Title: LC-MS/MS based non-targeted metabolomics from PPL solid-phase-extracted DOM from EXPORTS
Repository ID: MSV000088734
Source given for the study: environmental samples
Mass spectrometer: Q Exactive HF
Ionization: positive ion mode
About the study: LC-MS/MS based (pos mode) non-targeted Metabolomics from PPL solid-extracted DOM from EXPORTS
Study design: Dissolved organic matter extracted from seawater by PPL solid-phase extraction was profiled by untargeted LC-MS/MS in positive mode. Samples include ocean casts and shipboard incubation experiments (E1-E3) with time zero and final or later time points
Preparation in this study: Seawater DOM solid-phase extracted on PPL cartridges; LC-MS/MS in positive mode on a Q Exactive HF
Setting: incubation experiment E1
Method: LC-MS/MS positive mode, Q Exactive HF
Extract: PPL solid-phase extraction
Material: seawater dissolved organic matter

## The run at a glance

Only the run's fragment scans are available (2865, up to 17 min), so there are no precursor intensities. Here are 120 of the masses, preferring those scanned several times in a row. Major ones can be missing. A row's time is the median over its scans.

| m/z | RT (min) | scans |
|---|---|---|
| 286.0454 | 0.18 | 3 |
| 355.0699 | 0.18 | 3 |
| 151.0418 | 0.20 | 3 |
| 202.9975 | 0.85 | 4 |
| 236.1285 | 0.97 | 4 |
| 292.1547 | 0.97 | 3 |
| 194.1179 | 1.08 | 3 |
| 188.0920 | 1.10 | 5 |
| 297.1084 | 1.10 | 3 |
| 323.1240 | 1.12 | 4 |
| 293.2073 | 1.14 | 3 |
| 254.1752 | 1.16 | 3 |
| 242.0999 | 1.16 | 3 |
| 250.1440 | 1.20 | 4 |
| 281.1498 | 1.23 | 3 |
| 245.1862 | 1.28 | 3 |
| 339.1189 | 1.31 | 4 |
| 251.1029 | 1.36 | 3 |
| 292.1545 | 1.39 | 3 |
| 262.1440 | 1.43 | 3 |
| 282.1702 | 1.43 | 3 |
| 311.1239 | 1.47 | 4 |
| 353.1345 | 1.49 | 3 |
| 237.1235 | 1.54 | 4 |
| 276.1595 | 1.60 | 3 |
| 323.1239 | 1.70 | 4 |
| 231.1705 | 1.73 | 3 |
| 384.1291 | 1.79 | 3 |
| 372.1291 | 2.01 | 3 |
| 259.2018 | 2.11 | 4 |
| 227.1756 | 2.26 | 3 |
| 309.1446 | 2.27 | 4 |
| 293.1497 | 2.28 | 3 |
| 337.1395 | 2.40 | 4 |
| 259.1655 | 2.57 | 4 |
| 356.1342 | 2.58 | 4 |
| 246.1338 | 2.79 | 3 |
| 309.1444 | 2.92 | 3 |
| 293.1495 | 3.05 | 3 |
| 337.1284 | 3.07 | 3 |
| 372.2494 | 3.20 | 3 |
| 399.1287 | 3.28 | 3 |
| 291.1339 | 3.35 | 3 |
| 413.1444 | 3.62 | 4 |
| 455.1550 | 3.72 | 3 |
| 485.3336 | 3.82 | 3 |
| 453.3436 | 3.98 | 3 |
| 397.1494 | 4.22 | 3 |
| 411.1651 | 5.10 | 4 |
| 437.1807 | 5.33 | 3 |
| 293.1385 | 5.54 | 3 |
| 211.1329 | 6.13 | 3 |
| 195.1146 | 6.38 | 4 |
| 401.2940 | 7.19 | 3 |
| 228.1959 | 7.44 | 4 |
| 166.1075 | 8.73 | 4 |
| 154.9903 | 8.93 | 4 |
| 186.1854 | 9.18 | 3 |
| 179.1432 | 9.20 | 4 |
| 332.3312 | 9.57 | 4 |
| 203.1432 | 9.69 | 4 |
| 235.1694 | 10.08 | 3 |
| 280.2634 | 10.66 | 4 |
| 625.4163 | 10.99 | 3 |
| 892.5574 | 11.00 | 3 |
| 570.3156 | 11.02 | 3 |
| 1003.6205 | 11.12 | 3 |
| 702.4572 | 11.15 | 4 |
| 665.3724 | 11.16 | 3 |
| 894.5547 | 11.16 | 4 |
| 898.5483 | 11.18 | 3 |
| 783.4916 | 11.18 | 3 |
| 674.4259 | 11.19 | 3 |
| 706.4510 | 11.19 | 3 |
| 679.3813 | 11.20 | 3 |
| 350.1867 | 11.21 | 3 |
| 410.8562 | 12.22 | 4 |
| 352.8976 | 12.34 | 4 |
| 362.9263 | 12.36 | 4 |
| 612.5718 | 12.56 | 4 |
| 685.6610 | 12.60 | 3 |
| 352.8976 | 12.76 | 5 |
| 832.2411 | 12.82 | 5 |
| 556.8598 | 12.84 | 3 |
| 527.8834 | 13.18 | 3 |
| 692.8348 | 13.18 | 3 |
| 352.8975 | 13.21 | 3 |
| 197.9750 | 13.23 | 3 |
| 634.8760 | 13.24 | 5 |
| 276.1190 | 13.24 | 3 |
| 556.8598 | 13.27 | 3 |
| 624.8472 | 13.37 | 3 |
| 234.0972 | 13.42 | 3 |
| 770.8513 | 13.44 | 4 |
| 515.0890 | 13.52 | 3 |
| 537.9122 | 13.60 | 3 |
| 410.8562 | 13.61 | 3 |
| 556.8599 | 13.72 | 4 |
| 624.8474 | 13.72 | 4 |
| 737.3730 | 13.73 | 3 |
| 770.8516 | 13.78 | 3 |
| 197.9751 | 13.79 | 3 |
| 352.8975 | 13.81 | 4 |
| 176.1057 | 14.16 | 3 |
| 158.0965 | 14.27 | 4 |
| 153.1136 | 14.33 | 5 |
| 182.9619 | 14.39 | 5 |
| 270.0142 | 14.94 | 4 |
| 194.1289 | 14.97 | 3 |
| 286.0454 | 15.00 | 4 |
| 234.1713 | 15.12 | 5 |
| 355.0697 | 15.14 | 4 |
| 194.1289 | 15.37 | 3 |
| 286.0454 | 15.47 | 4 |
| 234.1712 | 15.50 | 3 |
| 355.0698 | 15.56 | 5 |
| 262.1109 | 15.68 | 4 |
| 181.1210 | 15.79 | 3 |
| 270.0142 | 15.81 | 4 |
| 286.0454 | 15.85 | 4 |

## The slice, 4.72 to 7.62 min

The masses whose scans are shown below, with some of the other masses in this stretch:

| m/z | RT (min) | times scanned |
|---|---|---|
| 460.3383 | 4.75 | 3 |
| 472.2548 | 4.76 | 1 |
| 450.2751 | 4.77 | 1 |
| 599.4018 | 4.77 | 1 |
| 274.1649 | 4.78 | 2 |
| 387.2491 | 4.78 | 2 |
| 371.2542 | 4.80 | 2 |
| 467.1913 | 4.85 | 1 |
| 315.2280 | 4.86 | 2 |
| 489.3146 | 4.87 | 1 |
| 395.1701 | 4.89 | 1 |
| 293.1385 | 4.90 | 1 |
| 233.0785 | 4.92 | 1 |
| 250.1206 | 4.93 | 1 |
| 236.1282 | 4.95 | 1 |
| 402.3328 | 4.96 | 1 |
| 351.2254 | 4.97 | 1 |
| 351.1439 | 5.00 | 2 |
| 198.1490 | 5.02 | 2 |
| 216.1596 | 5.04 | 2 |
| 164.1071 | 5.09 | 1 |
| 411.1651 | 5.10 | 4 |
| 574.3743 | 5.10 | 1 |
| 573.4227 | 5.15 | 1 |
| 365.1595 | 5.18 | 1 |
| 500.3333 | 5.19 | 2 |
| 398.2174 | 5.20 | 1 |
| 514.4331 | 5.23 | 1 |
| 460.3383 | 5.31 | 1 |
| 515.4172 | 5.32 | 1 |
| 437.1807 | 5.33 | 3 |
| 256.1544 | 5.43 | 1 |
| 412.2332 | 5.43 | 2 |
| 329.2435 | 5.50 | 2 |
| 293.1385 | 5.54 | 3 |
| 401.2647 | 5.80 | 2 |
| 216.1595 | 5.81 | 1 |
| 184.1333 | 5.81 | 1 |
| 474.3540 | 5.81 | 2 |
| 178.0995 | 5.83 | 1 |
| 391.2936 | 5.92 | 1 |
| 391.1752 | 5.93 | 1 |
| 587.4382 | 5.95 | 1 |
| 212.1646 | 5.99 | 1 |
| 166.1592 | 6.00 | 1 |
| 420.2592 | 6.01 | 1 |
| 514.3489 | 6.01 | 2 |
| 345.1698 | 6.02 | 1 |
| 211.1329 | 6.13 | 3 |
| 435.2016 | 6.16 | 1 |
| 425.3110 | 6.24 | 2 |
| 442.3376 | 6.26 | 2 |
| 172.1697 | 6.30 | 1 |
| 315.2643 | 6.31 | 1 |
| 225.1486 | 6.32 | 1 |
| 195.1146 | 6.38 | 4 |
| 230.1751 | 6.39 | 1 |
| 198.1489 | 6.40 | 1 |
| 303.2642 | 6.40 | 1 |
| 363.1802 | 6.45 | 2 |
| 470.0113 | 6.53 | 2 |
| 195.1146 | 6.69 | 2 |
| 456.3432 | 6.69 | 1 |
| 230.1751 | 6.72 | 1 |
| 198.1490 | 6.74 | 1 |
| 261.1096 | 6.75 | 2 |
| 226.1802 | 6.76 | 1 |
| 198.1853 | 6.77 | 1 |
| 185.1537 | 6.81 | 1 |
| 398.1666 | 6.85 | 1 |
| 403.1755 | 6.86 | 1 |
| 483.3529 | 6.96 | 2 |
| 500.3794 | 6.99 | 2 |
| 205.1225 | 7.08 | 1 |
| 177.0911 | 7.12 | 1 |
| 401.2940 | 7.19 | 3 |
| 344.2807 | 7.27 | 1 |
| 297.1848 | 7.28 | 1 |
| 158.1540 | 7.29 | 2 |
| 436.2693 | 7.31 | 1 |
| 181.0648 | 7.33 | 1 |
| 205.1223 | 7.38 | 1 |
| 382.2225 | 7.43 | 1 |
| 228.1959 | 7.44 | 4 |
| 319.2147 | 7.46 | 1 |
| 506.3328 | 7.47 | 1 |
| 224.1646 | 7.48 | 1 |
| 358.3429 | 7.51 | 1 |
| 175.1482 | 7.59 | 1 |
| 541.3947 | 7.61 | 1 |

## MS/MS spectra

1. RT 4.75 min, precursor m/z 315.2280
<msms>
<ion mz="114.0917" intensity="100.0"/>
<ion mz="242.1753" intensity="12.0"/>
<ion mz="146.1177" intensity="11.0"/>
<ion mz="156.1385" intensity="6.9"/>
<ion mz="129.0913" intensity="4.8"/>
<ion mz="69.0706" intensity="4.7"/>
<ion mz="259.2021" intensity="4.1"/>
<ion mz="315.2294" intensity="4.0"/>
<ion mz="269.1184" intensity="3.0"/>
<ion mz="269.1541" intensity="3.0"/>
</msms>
Ion C16H31N2O4+, likely [M+H]+ of C16H30N2O4; structure open. Estimated probability 0.95. Class: Fatty Acyls.
Chance of each structure for C16H30N2O4 [M+H]+:
  CCC(=O)NCCCCCC(=O)NCCCCCC(=O)OC (in silico): 13%
  other: 87%
Peaks:
  69.0706 C5H9+
  114.0917 C6H12NO+
  129.0913 C7H13O2+
  146.1177 C7H16NO2+
  156.1385 C9H18NO+
  242.1753 C13H24NO3+
  259.2021 C13H27N2O3+
  315.2294 C16H31N2O4+ precursor

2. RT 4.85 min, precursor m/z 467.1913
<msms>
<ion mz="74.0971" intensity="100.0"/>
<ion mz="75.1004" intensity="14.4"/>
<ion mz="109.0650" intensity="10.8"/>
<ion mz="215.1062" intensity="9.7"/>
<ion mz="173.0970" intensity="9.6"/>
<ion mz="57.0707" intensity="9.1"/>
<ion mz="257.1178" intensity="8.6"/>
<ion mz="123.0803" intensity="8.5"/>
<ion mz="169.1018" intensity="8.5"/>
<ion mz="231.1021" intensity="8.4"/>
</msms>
Tentative composition C23H31O10+. This ion alone may not settle the call. Much of the strong signal is not assigned to this ion.

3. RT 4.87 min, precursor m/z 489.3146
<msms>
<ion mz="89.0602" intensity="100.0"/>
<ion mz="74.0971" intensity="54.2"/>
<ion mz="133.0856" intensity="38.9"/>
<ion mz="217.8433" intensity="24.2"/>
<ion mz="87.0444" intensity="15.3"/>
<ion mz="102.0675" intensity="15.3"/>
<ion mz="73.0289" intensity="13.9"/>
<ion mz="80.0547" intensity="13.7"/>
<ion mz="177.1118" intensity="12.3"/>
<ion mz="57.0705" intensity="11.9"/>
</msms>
Tentative composition C29H46O4P+. The call may need more than this one scan.

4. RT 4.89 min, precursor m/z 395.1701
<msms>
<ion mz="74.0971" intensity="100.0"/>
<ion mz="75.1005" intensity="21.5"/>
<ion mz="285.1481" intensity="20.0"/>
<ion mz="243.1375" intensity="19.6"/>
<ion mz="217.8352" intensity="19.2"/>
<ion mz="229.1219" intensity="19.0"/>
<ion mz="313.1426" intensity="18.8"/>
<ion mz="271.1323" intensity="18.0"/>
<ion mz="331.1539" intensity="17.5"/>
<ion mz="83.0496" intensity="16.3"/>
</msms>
Ion C20H27O8+, likely [M+H]+ of C20H26O8; structure open. Estimated probability 0.92.
Chance of each structure for C20H26O8 [M+H]+:
  Glaucarubolone, CC1=CC(=O)C(O)C2(C)C1CC1OC(=O)C(O)C3C(C)C(O)C4(O)OCC13C42: 9%
  CC1COC2CC34C5CC(C(C)(C)C)C36C(OC(=O)C6O)OC4(C(=O)O5)C12O: 4%
  Samaderine E, CC1=CC(=O)C(O)C2(C)C1CC1OC(=O)CC3(O)C4(C)OCC13C2C(O)C4O: 3%
  other: 84%
Peaks:
  83.0496 C5H7O+

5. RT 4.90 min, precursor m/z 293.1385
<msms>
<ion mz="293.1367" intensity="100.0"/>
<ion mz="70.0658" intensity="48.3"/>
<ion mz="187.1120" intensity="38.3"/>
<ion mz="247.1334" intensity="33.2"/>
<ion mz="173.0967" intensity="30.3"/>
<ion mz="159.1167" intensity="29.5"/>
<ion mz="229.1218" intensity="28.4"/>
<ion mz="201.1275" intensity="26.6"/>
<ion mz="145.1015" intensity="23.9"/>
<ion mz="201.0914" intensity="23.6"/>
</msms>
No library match. No formula scored well. Mass differences fit CH2O2 to 247.1334. Fragments with one fitting formula: 145.1015 C11H13+, 70.0658 C4H8N+. Often a marker: 70.0658 (proline immonium); isomers are possible.

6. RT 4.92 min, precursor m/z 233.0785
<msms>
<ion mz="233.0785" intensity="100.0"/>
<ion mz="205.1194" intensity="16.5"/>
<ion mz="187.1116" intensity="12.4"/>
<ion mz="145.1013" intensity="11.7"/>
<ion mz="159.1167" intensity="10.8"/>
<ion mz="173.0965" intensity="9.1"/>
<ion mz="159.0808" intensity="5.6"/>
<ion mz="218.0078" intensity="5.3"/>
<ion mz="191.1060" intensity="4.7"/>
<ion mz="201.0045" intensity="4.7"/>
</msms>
Ion C11H14NaO4+, likely [M+Na]+ of C11H14O4; structure open.

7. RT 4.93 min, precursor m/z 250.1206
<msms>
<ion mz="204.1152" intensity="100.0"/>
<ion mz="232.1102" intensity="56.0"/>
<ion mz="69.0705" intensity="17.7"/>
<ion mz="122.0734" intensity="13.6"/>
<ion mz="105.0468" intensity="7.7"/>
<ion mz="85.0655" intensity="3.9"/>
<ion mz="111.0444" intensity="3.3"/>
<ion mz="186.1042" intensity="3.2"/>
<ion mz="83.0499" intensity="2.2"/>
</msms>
Ion C11H21ClNO3+, likely [M+H]+ of C11H20ClNO3; structure open. Estimated probability 0.97. Class: Fatty Acyls.
Chance of each structure for C11H20ClNO3 [M+H]+:
  O=C(O)CCCCC(=O)NCCCCCCl (in silico): 21%
  other: 79%
Peaks:
  69.0705 C5H9+
  105.0468 C5H10Cl+
  122.0734 C5H13ClN+
  204.1152 C10H19ClNO+
  232.1102 C11H19ClNO2+

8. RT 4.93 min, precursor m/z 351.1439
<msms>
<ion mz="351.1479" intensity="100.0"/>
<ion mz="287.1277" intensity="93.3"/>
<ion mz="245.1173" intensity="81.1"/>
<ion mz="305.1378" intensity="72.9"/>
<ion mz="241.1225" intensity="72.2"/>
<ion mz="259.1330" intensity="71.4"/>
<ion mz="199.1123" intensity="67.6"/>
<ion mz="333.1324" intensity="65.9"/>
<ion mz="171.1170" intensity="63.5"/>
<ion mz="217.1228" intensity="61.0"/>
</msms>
Ion C18H23O7+, likely [M+H]+ of C18H22O7; structure open. Estimated probability 0.96.
Peaks:
  171.1170 C13H15+
  199.1123 C14H15O+
  217.1228 C14H17O2+
  241.1225 C16H17O2+
  245.1173 C15H17O3+
  259.1330 C16H19O3+
  351.1479 C18H23O7+ precursor

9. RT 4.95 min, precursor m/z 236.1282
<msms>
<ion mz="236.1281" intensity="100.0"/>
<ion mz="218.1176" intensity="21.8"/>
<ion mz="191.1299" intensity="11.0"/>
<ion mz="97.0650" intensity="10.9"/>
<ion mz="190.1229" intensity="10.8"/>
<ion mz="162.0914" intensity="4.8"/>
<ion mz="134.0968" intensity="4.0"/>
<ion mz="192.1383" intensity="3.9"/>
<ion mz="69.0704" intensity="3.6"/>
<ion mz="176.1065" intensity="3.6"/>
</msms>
The ion is C13H18NO3+. Estimated probability 1.00.
Peaks:
  69.0704 C5H9+
  97.0650 C6H9O+
  134.0968 C9H12N+
  162.0914 C10H12NO+
  190.1229 C12H16NO+
  192.1383 C12H18NO+
  218.1176 C13H16NO2+
  236.1281 C13H18NO3+ precursor

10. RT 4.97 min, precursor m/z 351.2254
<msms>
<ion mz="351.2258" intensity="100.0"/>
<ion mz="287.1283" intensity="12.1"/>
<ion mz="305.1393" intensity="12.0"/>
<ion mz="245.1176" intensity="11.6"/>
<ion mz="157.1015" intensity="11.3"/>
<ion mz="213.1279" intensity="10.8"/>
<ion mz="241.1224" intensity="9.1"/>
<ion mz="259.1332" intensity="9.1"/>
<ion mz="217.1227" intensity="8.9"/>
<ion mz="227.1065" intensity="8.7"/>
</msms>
Tentative composition C17H32N2NaO4+. This ion alone may not settle the call. Estimated probability 0.69.
Peaks:
  157.1015 C12H13+
  213.1279 C15H17O+
  217.1227 C14H17O2+
  351.2258 C17H32N2NaO4+ precursor

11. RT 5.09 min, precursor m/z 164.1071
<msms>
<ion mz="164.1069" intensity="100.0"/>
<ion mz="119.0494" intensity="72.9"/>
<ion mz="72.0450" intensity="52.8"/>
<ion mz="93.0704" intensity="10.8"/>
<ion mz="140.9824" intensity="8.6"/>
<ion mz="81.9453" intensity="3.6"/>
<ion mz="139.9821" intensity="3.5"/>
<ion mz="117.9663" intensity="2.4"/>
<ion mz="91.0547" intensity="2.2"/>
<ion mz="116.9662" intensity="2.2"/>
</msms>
Ion C10H14NO+, likely [M+H]+ of C10H13NO; structure open. Estimated probability 0.97.
Chance of each structure for C10H13NO [M+H]+:
  N,N,4-trimethylbenzamide, Cc1ccc(C(=O)N(C)C)cc1: 9%
  n,n,3-trimethylbenzamide, Cc1cccc(C(=O)N(C)C)c1: 8%
  N,N-dimethylcyclohepta-2,4,6-triene-1-carboxamide, CN(C)C(=O)C1C=CC=CC=C1: 4%
  other: 79%
Peaks:
  72.0450 C3H6NO+
  93.0704 C7H9+
  119.0494 C8H7O+
  164.1069 C10H14NO+ precursor

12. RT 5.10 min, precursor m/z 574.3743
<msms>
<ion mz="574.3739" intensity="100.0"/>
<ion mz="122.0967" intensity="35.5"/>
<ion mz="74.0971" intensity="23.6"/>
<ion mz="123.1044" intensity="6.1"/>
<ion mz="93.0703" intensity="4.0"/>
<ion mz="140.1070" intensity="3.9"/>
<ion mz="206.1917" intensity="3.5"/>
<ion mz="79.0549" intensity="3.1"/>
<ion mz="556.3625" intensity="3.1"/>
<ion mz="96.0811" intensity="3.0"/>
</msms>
Tentative composition C33H52NO7+. This ion alone may not settle the call. Estimated probability 0.69.
Peaks:
  74.0971 C4H12N+
  79.0549 C6H7+
  93.0703 C7H9+
  96.0811 C6H10N+
  122.0967 C8H12N+
  140.1070 C8H14NO+
  206.1917 C14H24N+
  574.3739 C33H52NO7+ precursor

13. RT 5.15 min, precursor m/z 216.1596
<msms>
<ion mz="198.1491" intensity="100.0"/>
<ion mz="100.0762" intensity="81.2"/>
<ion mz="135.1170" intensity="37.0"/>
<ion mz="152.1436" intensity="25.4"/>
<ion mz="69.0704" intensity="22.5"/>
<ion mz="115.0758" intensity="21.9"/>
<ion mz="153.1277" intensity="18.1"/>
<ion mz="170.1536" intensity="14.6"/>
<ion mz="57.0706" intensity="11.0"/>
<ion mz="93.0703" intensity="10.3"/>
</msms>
Ion C11H22NO3+, likely [M+H]+ of C11H21NO3; structure open. Estimated probability 0.92.
Chance of each structure for C11H21NO3 [M+H]+:
  11-amino-11-oxoundecanoic acid, NC(=O)CCCCCCCCCC(=O)O (in silico): 12%
  other: 88%
Peaks:
  57.0706 C4H9+
  69.0704 C5H9+
  93.0703 C7H9+
  100.0762 C5H10NO+
  115.0758 C6H11O2+
  135.1170 C10H15+
  152.1436 C10H18N+
  153.1277 C10H17O+
  170.1536 C10H20NO+
  198.1491 C11H20NO2+

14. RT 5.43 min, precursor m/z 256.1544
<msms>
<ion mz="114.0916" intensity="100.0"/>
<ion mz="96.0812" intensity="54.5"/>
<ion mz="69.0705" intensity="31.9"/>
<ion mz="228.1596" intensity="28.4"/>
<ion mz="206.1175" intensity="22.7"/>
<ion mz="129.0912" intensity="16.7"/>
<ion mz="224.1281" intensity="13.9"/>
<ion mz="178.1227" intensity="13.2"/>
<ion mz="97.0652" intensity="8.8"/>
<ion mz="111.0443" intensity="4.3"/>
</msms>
The ion is C13H22NO4+. Estimated probability 1.00. Class: Fatty Acyls.
Peaks:
  69.0705 C5H9+
  96.0812 C6H10N+
  97.0652 C6H9O+
  111.0443 C6H7O2+
  114.0916 C6H12NO+
  129.0912 C7H13O2+
  178.1227 C11H16NO+
  206.1175 C12H16NO2+
  224.1281 C12H18NO3+
  228.1596 C12H22NO3+

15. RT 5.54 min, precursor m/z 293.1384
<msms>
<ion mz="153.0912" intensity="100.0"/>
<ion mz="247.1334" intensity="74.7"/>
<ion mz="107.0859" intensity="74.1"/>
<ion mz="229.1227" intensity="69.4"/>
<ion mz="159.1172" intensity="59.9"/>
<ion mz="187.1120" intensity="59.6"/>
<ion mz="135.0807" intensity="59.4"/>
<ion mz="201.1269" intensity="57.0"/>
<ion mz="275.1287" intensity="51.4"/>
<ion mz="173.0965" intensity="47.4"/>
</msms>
Ion C16H21O5+, likely [M+H]+ of C16H20O5; structure open. Estimated probability 0.81.
Peaks:
  107.0859 C8H11+
  135.0807 C9H11O+
  153.0912 C9H13O2+
  159.1172 C12H15+
  173.0965 C12H13O+
  187.1120 C13H15O+
  229.1227 C15H17O2+
  247.1334 C15H19O3+
  275.1287 C16H19O4+

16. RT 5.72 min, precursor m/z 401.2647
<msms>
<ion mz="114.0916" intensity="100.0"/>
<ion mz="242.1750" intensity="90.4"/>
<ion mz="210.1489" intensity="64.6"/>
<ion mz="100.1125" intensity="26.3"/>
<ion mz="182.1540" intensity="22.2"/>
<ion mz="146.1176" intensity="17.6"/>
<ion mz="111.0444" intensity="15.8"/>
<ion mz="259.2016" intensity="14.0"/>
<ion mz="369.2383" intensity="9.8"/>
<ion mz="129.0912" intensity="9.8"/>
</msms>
Ion C20H37N2O6+, likely [M+H]+ of C20H36N2O6; structure open. Estimated probability 0.96. Class: Fatty Acyls.
Chance of each structure for C20H36N2O6 [M+H]+:
  COC(=O)CCCCC(=O)NCCCCCCNC(=O)CCCCC(=O)OC: 24%
  O=C(O)CCCCCC(=O)NCCCCCCNC(=O)CCCCCC(=O)O: 3%
  other: 73%
Peaks:
  100.1125 C6H14N+
  111.0444 C6H7O2+
  114.0916 C6H12NO+
  129.0912 C7H13O2+
  146.1176 C7H16NO2+
  182.1540 C11H20NO+
  210.1489 C12H20NO2+
  242.1750 C13H24NO3+
  259.2016 C13H27N2O3+

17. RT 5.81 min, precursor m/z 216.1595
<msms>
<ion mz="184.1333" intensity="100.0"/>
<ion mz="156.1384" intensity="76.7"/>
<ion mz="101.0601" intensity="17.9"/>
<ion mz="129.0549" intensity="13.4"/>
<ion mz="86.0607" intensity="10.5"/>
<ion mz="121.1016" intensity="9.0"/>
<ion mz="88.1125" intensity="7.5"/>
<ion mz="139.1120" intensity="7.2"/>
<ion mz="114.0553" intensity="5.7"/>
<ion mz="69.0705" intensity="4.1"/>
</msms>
Ion C11H22NO3+, likely [M+H]+ of C11H21NO3; structure open. Estimated probability 0.98. Class: Fatty Acyls.
Peaks:
  69.0705 C5H9+
  86.0607 C4H8NO+
  88.1125 C5H14N+
  101.0601 C5H9O2+
  114.0553 C5H8NO2+
  121.1016 C9H13+
  129.0549 C6H9O3+
  139.1120 C9H15O+
  156.1384 C9H18NO+
  184.1333 C10H18NO2+

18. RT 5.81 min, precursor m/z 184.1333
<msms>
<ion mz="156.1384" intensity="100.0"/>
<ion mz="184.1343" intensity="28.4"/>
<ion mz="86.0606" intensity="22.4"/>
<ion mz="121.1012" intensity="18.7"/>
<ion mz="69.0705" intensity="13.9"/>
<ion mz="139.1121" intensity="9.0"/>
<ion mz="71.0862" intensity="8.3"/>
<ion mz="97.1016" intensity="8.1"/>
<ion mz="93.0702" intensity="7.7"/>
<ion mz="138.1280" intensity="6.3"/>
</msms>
The ion is C10H18NO2+. Estimated probability 1.00.
Peaks:
  69.0705 C5H9+
  71.0862 C5H11+
  86.0606 C4H8NO+
  93.0702 C7H9+
  97.1016 C7H13+
  121.1012 C9H13+
  138.1280 C9H16N+
  139.1121 C9H15O+
  156.1384 C9H18NO+
  184.1343 C10H18NO2+ precursor

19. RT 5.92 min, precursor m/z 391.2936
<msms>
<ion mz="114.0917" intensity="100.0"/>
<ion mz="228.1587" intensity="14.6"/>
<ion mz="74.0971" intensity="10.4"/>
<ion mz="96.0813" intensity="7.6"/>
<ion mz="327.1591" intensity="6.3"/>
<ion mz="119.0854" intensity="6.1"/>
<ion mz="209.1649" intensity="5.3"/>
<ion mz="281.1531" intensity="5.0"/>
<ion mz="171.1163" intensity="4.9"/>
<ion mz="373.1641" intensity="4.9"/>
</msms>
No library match. No formula scored well. Fragments with one fitting formula: 114.0917 C6H12NO+, 96.0813 C6H10N+, 74.0971 C4H12N+.

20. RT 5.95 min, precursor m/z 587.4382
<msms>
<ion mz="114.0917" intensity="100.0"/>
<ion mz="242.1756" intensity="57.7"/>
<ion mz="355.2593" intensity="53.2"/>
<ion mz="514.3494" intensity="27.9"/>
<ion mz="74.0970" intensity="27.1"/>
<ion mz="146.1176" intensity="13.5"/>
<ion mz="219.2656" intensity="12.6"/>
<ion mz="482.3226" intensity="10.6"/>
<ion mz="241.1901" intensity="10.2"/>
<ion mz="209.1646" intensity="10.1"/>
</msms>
Ion C30H59N4O7+, likely [M+NH4]+ of C30H55N3O7; structure open. Estimated probability 0.94.
Peaks:
  74.0970 C4H12N+
  114.0917 C6H12NO+
  146.1176 C7H16NO2+
  209.1646 C12H21N2O+
  242.1756 C13H24NO3+
  355.2593 C19H35N2O4+
  514.3494 C26H48N3O7+

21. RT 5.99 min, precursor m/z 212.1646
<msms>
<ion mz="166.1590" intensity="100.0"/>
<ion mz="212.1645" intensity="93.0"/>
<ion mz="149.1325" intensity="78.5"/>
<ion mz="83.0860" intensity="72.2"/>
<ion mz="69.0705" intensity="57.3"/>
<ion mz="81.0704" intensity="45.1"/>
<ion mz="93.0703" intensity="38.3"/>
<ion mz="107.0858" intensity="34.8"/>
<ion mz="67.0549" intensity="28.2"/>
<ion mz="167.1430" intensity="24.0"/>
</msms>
The ion is C12H22NO2+. Estimated probability 1.00.
Chance of each structure:
  azacyclotridecane-2,13-dione, O=C1CCCCCCCCCCC(=O)N1 as [M+H]+: 16%
  12-amino-12-oxododecanoic acid, NC(=O)CCCCCCCCCCC(=O)O as [M+H-H2O]+ (in silico): 9%
  other: 75%
Peaks:
  67.0549 C5H7+
  69.0705 C5H9+
  81.0704 C6H9+
  83.0860 C6H11+
  93.0703 C7H9+
  107.0858 C8H11+
  149.1325 C11H17+
  166.1590 C11H20N+
  167.1430 C11H19O+
  212.1645 C12H22NO2+ precursor

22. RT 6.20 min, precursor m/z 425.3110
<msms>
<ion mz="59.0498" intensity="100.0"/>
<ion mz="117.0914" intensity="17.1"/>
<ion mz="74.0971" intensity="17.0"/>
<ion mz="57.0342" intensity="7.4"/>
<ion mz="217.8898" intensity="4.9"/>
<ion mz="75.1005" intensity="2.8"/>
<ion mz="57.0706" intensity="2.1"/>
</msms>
Tentatively CC(O)COCC(C)OCC(C)OCC(C)OCC(C)OCC(C)OCC(C)O or a related isomer (C21H44O8, [M+H]+). Estimated probability 0.52. Class: Organooxygen compounds.
Peaks:
  57.0342 C3H5O+
  59.0498 C3H7O+
  117.0914 C6H13O2+

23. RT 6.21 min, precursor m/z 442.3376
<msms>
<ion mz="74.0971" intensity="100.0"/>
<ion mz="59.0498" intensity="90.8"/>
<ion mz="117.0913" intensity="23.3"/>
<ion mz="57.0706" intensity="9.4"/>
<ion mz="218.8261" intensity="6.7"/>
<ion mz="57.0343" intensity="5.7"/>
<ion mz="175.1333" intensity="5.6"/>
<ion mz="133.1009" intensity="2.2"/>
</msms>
Comes out with scan 22, and the two masses fit one molecule, C21H44O8, as [M+H]+ there and [M+NH4]+ here. The ion is then C21H48NO8+.
Peaks:
  57.0343 C3H5O+
  57.0706 C4H9+
  59.0498 C3H7O+
  117.0913 C6H13O2+
  175.1333 C9H19O3+

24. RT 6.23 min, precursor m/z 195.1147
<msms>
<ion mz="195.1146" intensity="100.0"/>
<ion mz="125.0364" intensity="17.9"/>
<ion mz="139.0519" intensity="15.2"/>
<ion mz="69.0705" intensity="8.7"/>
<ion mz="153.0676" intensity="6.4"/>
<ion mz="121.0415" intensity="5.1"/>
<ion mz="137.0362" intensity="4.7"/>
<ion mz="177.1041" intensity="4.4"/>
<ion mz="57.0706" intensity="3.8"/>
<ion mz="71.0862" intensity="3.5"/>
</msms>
Ion C8H20O3P+, likely [M+H]+ of C8H19O3P; structure open. Estimated probability 0.97. Class: Organic phosphonic acids and derivatives.
Chance of each structure for C8H19O3P [M+H]+:
  Octylphosphonic acid, CCCCCCCCP(=O)(O)O: 27%
  other: 73%
Peaks:
  57.0706 C4H9+
  69.0705 C5H9+
  71.0862 C5H11+
  125.0364 C3H10O3P+
  137.0362 C4H10O3P+
  139.0519 C4H12O3P+
  153.0676 C5H14O3P+
  195.1146 C8H20O3P+ precursor

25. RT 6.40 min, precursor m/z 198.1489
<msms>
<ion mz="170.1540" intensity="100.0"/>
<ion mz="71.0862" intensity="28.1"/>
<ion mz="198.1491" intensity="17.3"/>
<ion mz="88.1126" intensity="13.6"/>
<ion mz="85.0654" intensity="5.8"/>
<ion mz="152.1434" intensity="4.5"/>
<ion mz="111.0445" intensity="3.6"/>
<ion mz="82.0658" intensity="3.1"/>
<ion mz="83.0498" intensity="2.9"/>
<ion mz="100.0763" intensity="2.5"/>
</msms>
The ion is C11H20NO2+. May be an in-source fragment. Estimated probability 1.00.
Peaks:
  71.0862 C5H11+
  85.0654 C5H9O+
  88.1126 C5H14N+
  152.1434 C10H18N+
  170.1540 C10H20NO+
  198.1491 C11H20NO2+ precursor

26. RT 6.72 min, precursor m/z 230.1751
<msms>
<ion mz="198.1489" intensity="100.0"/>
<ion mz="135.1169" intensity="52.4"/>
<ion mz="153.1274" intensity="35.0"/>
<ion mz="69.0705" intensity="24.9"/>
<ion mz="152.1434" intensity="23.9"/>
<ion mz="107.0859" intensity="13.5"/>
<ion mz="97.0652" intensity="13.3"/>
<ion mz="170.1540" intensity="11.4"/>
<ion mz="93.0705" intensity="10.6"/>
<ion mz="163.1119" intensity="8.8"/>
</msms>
Ion C12H24NO3+, likely [M+H]+ of C12H23NO3; structure open. Estimated probability 0.99. Class: Fatty Acyls.
Peaks:
  69.0705 C5H9+
  93.0705 C7H9+
  97.0652 C6H9O+
  107.0859 C8H11+
  135.1169 C10H15+
  152.1434 C10H18N+
  153.1274 C10H17O+
  163.1119 C11H15O+
  170.1540 C10H20NO+
  198.1489 C11H20NO2+

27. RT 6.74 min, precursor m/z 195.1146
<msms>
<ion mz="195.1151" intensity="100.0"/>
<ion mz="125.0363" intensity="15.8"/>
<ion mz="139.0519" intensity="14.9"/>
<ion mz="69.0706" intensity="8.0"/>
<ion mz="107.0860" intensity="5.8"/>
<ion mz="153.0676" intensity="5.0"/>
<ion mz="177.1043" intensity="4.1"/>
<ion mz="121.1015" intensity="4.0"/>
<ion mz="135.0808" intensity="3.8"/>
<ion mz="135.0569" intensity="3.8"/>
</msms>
Ion C8H20O3P+, likely [M+H]+ of C8H19O3P; structure open. Estimated probability 0.97. Class: Organic phosphonic acids and derivatives.
Chance of each structure for C8H19O3P [M+H]+:
  Octylphosphonic acid, CCCCCCCCP(=O)(O)O: 27%
  other: 73%
Peaks:
  69.0706 C5H9+
  107.0860 C8H11+
  125.0363 C3H10O3P+
  139.0519 C4H12O3P+
  153.0676 C5H14O3P+
  195.1151 C8H20O3P+ precursor

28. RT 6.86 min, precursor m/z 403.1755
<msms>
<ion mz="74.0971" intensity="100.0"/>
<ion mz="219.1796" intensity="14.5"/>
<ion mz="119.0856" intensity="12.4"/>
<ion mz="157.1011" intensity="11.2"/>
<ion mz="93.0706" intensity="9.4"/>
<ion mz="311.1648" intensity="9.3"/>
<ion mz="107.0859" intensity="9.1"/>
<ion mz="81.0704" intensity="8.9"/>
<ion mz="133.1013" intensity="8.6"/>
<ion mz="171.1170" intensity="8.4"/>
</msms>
Tentative composition C22H27O7+. Much of the strong signal is not assigned to this ion.

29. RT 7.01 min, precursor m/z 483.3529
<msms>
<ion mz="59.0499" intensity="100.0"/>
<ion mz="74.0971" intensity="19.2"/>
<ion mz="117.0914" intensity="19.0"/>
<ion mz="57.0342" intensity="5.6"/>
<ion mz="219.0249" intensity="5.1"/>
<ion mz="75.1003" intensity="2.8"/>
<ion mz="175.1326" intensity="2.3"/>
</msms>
Likely PPG (8), CC(O)COC(C)COC(C)COC(C)COC(C)COC(C)COC(C)COC(C)CO or a close isomer (C24H50O9, [M+H]+). Estimated probability 0.78. Class: Organooxygen compounds.
Chance of each structure for C24H50O9 [M+H]+:
  PPG (8), CC(O)COC(C)COC(C)COC(C)COC(C)COC(C)COC(C)COC(C)CO: 43%
  CC(O)COC(C)COC(C)COC(C)COCC(C)OCC(C)OCC(C)OCC(C)O: 6%
  other: 51%
Peaks:
  57.0342 C3H5O+
  59.0499 C3H7O+
  117.0914 C6H13O2+

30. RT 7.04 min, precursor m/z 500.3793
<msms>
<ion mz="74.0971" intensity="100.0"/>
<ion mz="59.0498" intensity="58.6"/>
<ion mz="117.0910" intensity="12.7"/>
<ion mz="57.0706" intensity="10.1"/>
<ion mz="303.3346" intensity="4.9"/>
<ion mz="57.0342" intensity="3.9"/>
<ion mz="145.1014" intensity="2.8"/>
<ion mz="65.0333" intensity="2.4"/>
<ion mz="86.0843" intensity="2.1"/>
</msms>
Elutes with scan 29, and the two masses fit one molecule, C24H50O9, as [M+H]+ there and [M+NH4]+ here. So this ion is probably C24H54NO9+.
Peaks:
  57.0706 C4H9+
  59.0498 C3H7O+
  117.0910 C6H13O2+

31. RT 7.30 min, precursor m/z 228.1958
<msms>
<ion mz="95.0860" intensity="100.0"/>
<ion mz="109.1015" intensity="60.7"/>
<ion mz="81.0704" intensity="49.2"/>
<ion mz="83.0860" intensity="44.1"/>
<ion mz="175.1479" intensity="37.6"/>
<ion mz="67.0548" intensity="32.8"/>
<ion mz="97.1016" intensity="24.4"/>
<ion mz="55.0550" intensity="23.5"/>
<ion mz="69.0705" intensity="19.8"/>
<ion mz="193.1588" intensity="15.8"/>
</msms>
The ion is C13H26NO2+. Estimated probability 1.00. Class: Fatty Acyls.
Peaks:
  55.0550 C4H7+
  67.0548 C5H7+
  69.0705 C5H9+
  81.0704 C6H9+
  83.0860 C6H11+
  95.0860 C7H11+
  97.1016 C7H13+
  109.1015 C8H13+
  175.1479 C13H19+
  193.1588 C13H21O+

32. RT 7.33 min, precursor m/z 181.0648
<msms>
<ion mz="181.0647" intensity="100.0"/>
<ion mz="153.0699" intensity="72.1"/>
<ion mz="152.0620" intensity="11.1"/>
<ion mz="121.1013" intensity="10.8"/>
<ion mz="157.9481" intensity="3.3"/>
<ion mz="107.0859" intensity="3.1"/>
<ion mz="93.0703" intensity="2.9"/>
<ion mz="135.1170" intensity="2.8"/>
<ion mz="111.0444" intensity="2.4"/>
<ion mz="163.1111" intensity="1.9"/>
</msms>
The ion is C13H9O+. Estimated probability 1.00.
Peaks:
  152.0620 C12H8+•
  153.0699 C12H9+

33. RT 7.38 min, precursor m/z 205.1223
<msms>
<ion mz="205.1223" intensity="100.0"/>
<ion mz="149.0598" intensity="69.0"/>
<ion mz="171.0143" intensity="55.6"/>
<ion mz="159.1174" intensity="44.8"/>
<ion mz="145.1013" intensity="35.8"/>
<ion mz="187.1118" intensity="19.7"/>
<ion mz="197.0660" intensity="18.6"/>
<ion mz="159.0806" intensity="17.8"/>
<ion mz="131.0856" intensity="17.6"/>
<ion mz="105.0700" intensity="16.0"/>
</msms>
The ion is C13H17O2+. May be an in-source fragment. Estimated probability 1.00.
Peaks:
  105.0700 C8H9+
  131.0856 C10H11+
  145.1013 C11H13+
  149.0598 C9H9O2+
  159.0806 C11H11O+
  159.1174 C12H15+
  187.1118 C13H15O+
  205.1223 C13H17O2+ precursor

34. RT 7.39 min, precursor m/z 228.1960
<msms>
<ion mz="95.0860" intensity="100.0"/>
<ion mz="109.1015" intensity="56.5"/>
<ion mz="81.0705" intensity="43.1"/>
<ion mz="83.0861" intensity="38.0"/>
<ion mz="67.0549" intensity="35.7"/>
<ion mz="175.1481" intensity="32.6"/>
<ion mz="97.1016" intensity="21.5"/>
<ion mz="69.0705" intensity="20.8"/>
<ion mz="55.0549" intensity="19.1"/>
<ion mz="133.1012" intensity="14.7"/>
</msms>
The ion is C13H26NO2+. Estimated probability 1.00. Class: Fatty Acyls.
Peaks:
  55.0549 C4H7+
  67.0549 C5H7+
  69.0705 C5H9+
  81.0705 C6H9+
  83.0861 C6H11+
  95.0860 C7H11+
  97.1016 C7H13+
  109.1015 C8H13+
  133.1012 C10H13+
  175.1481 C13H19+

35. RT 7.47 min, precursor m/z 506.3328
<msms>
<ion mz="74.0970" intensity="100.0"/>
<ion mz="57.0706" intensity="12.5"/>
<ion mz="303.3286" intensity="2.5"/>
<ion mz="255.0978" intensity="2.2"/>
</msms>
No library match. Formula candidates: C25H48NO9+ 0.39. Fragments with one fitting formula: 74.0970 C4H12N+.

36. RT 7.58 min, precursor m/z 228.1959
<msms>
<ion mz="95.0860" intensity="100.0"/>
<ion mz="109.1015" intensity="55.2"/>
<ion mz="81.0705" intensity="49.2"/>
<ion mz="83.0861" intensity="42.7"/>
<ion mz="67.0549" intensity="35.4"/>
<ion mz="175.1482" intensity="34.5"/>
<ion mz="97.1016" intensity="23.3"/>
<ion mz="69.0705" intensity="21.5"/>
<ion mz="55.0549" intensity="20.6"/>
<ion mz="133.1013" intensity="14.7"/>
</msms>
The ion is C13H26NO2+. Estimated probability 1.00. Class: Fatty Acyls.
Peaks:
  55.0549 C4H7+
  67.0549 C5H7+
  69.0705 C5H9+
  81.0705 C6H9+
  83.0861 C6H11+
  95.0860 C7H11+
  97.1016 C7H13+
  109.1015 C8H13+
  133.1013 C10H13+
  175.1482 C13H19+

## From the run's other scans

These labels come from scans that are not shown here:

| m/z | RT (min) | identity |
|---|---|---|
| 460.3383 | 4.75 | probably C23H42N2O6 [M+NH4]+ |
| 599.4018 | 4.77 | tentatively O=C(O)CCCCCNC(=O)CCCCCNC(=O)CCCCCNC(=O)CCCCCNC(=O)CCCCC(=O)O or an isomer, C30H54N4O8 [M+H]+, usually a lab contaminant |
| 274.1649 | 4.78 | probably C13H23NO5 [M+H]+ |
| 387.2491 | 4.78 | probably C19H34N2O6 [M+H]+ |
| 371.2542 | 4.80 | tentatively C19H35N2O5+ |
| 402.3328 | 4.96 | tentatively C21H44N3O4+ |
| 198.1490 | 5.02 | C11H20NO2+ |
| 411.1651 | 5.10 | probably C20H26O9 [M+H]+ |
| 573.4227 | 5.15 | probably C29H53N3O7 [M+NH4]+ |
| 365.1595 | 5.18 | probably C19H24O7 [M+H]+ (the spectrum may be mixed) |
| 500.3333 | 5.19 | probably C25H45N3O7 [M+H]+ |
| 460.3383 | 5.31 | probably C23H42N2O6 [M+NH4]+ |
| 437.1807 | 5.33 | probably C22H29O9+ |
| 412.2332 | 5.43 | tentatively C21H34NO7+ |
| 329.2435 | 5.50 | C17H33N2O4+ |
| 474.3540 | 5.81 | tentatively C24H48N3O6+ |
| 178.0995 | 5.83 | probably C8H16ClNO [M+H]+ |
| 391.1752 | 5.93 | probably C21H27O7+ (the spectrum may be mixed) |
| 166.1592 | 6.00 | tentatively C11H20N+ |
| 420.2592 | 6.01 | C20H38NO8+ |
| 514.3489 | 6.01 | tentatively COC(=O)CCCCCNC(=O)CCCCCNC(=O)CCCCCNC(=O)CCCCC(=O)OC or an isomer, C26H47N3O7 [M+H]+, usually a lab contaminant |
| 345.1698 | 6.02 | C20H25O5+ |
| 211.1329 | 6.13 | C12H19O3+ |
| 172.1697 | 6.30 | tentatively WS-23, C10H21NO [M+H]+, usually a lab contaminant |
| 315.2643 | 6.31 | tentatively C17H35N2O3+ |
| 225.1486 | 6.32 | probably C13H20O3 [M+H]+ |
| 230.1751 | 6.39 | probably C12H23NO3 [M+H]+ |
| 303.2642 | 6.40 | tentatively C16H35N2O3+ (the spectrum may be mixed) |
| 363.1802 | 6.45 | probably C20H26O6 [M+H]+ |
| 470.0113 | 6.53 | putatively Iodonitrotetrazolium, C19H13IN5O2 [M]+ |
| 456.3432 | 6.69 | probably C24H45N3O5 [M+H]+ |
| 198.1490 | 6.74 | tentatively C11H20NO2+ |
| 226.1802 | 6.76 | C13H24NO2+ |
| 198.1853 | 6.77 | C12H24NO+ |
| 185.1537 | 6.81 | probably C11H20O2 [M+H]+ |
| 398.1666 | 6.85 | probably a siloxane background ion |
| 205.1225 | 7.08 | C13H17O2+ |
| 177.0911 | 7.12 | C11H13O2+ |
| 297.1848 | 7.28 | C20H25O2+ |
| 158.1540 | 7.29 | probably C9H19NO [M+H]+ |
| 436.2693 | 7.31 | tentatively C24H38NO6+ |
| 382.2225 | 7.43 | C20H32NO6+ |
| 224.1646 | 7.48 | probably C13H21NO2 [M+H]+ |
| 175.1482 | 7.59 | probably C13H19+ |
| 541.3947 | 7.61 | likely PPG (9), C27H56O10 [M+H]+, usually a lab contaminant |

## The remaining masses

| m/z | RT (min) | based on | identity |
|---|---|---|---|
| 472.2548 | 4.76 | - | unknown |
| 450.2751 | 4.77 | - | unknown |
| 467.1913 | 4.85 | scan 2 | tentatively C23H31O10+ (the spectrum may be mixed) |
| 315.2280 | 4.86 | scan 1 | probably C16H30N2O4 [M+H]+ |
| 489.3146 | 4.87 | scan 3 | tentatively C29H46O4P+ |
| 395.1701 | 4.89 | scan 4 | probably C20H26O8 [M+H]+ |
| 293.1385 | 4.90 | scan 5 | unknown |
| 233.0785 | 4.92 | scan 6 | probably C11H14O4 [M+Na]+ |
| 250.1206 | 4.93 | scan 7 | probably C11H20ClNO3 [M+H]+ |
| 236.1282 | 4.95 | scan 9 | C13H18NO3+ |
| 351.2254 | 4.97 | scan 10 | tentatively C17H32N2NaO4+ |
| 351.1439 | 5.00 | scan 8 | probably C18H22O7 [M+H]+ |
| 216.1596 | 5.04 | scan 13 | probably C11H21NO3 [M+H]+ |
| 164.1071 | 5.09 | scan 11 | probably C10H13NO [M+H]+ |
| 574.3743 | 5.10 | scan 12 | tentatively C33H52NO7+ |
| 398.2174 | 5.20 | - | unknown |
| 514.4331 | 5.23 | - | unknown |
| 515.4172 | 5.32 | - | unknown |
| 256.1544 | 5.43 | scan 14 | C13H22NO4+ |
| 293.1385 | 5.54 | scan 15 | probably C16H20O5 [M+H]+ |
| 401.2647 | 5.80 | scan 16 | probably C20H36N2O6 [M+H]+ |
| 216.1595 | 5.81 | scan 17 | probably C11H21NO3 [M+H]+ |
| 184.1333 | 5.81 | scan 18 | C10H18NO2+ |
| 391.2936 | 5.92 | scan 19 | unknown |
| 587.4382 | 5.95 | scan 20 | probably C30H55N3O7 [M+NH4]+ |
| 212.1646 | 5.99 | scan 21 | C12H22NO2+ |
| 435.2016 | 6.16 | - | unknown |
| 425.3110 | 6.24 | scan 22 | tentatively CC(O)COCC(C)OCC(C)OCC(C)OCC(C)OCC(C)OCC(C)O or an isomer, C21H44O8 [M+H]+, usually a lab contaminant |
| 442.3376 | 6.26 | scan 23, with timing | probably [M+NH4]+ of the molecule that gives 425.3110 (tentatively CC(O)COCC(C)OCC(C)OCC(C)OCC(C)OCC(C)OCC(C)O or an isomer), usually a lab contaminant |
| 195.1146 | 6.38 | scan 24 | probably C8H19O3P [M+H]+ |
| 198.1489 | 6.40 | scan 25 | C11H20NO2+ |
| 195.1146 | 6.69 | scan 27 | probably C8H19O3P [M+H]+ |
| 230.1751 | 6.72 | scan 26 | probably C12H23NO3 [M+H]+ |
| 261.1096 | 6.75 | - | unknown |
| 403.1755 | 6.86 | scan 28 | tentatively C22H27O7+ (the spectrum may be mixed) |
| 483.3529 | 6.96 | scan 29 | likely PPG (8) or an isomer, C24H50O9 [M+H]+, usually a lab contaminant |
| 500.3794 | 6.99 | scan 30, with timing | probably [M+NH4]+ of the molecule that gives 483.3529 (likely PPG (8) or an isomer), usually a lab contaminant |
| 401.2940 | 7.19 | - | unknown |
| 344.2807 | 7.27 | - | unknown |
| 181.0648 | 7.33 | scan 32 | C13H9O+ |
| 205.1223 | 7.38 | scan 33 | C13H17O2+ |
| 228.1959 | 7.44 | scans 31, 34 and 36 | C13H26NO2+ |
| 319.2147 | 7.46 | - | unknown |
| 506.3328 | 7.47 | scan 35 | unknown |
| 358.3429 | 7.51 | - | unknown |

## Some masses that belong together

- At 6.24 min, 2 masses probably come from one molecule, tentatively CC(O)COCC(C)OCC(C)OCC(C)OCC(C)OCC(C)OCC(C)O or an isomer (C21H44O8), usually a lab contaminant: 425.3110 [M+H]+ and 442.3376 [M+NH4]+.
- At 6.96 min, 2 masses probably come from one molecule, likely PPG (8) or an isomer (C24H50O9), usually a lab contaminant: 483.3529 [M+H]+ and 500.3794 [M+NH4]+.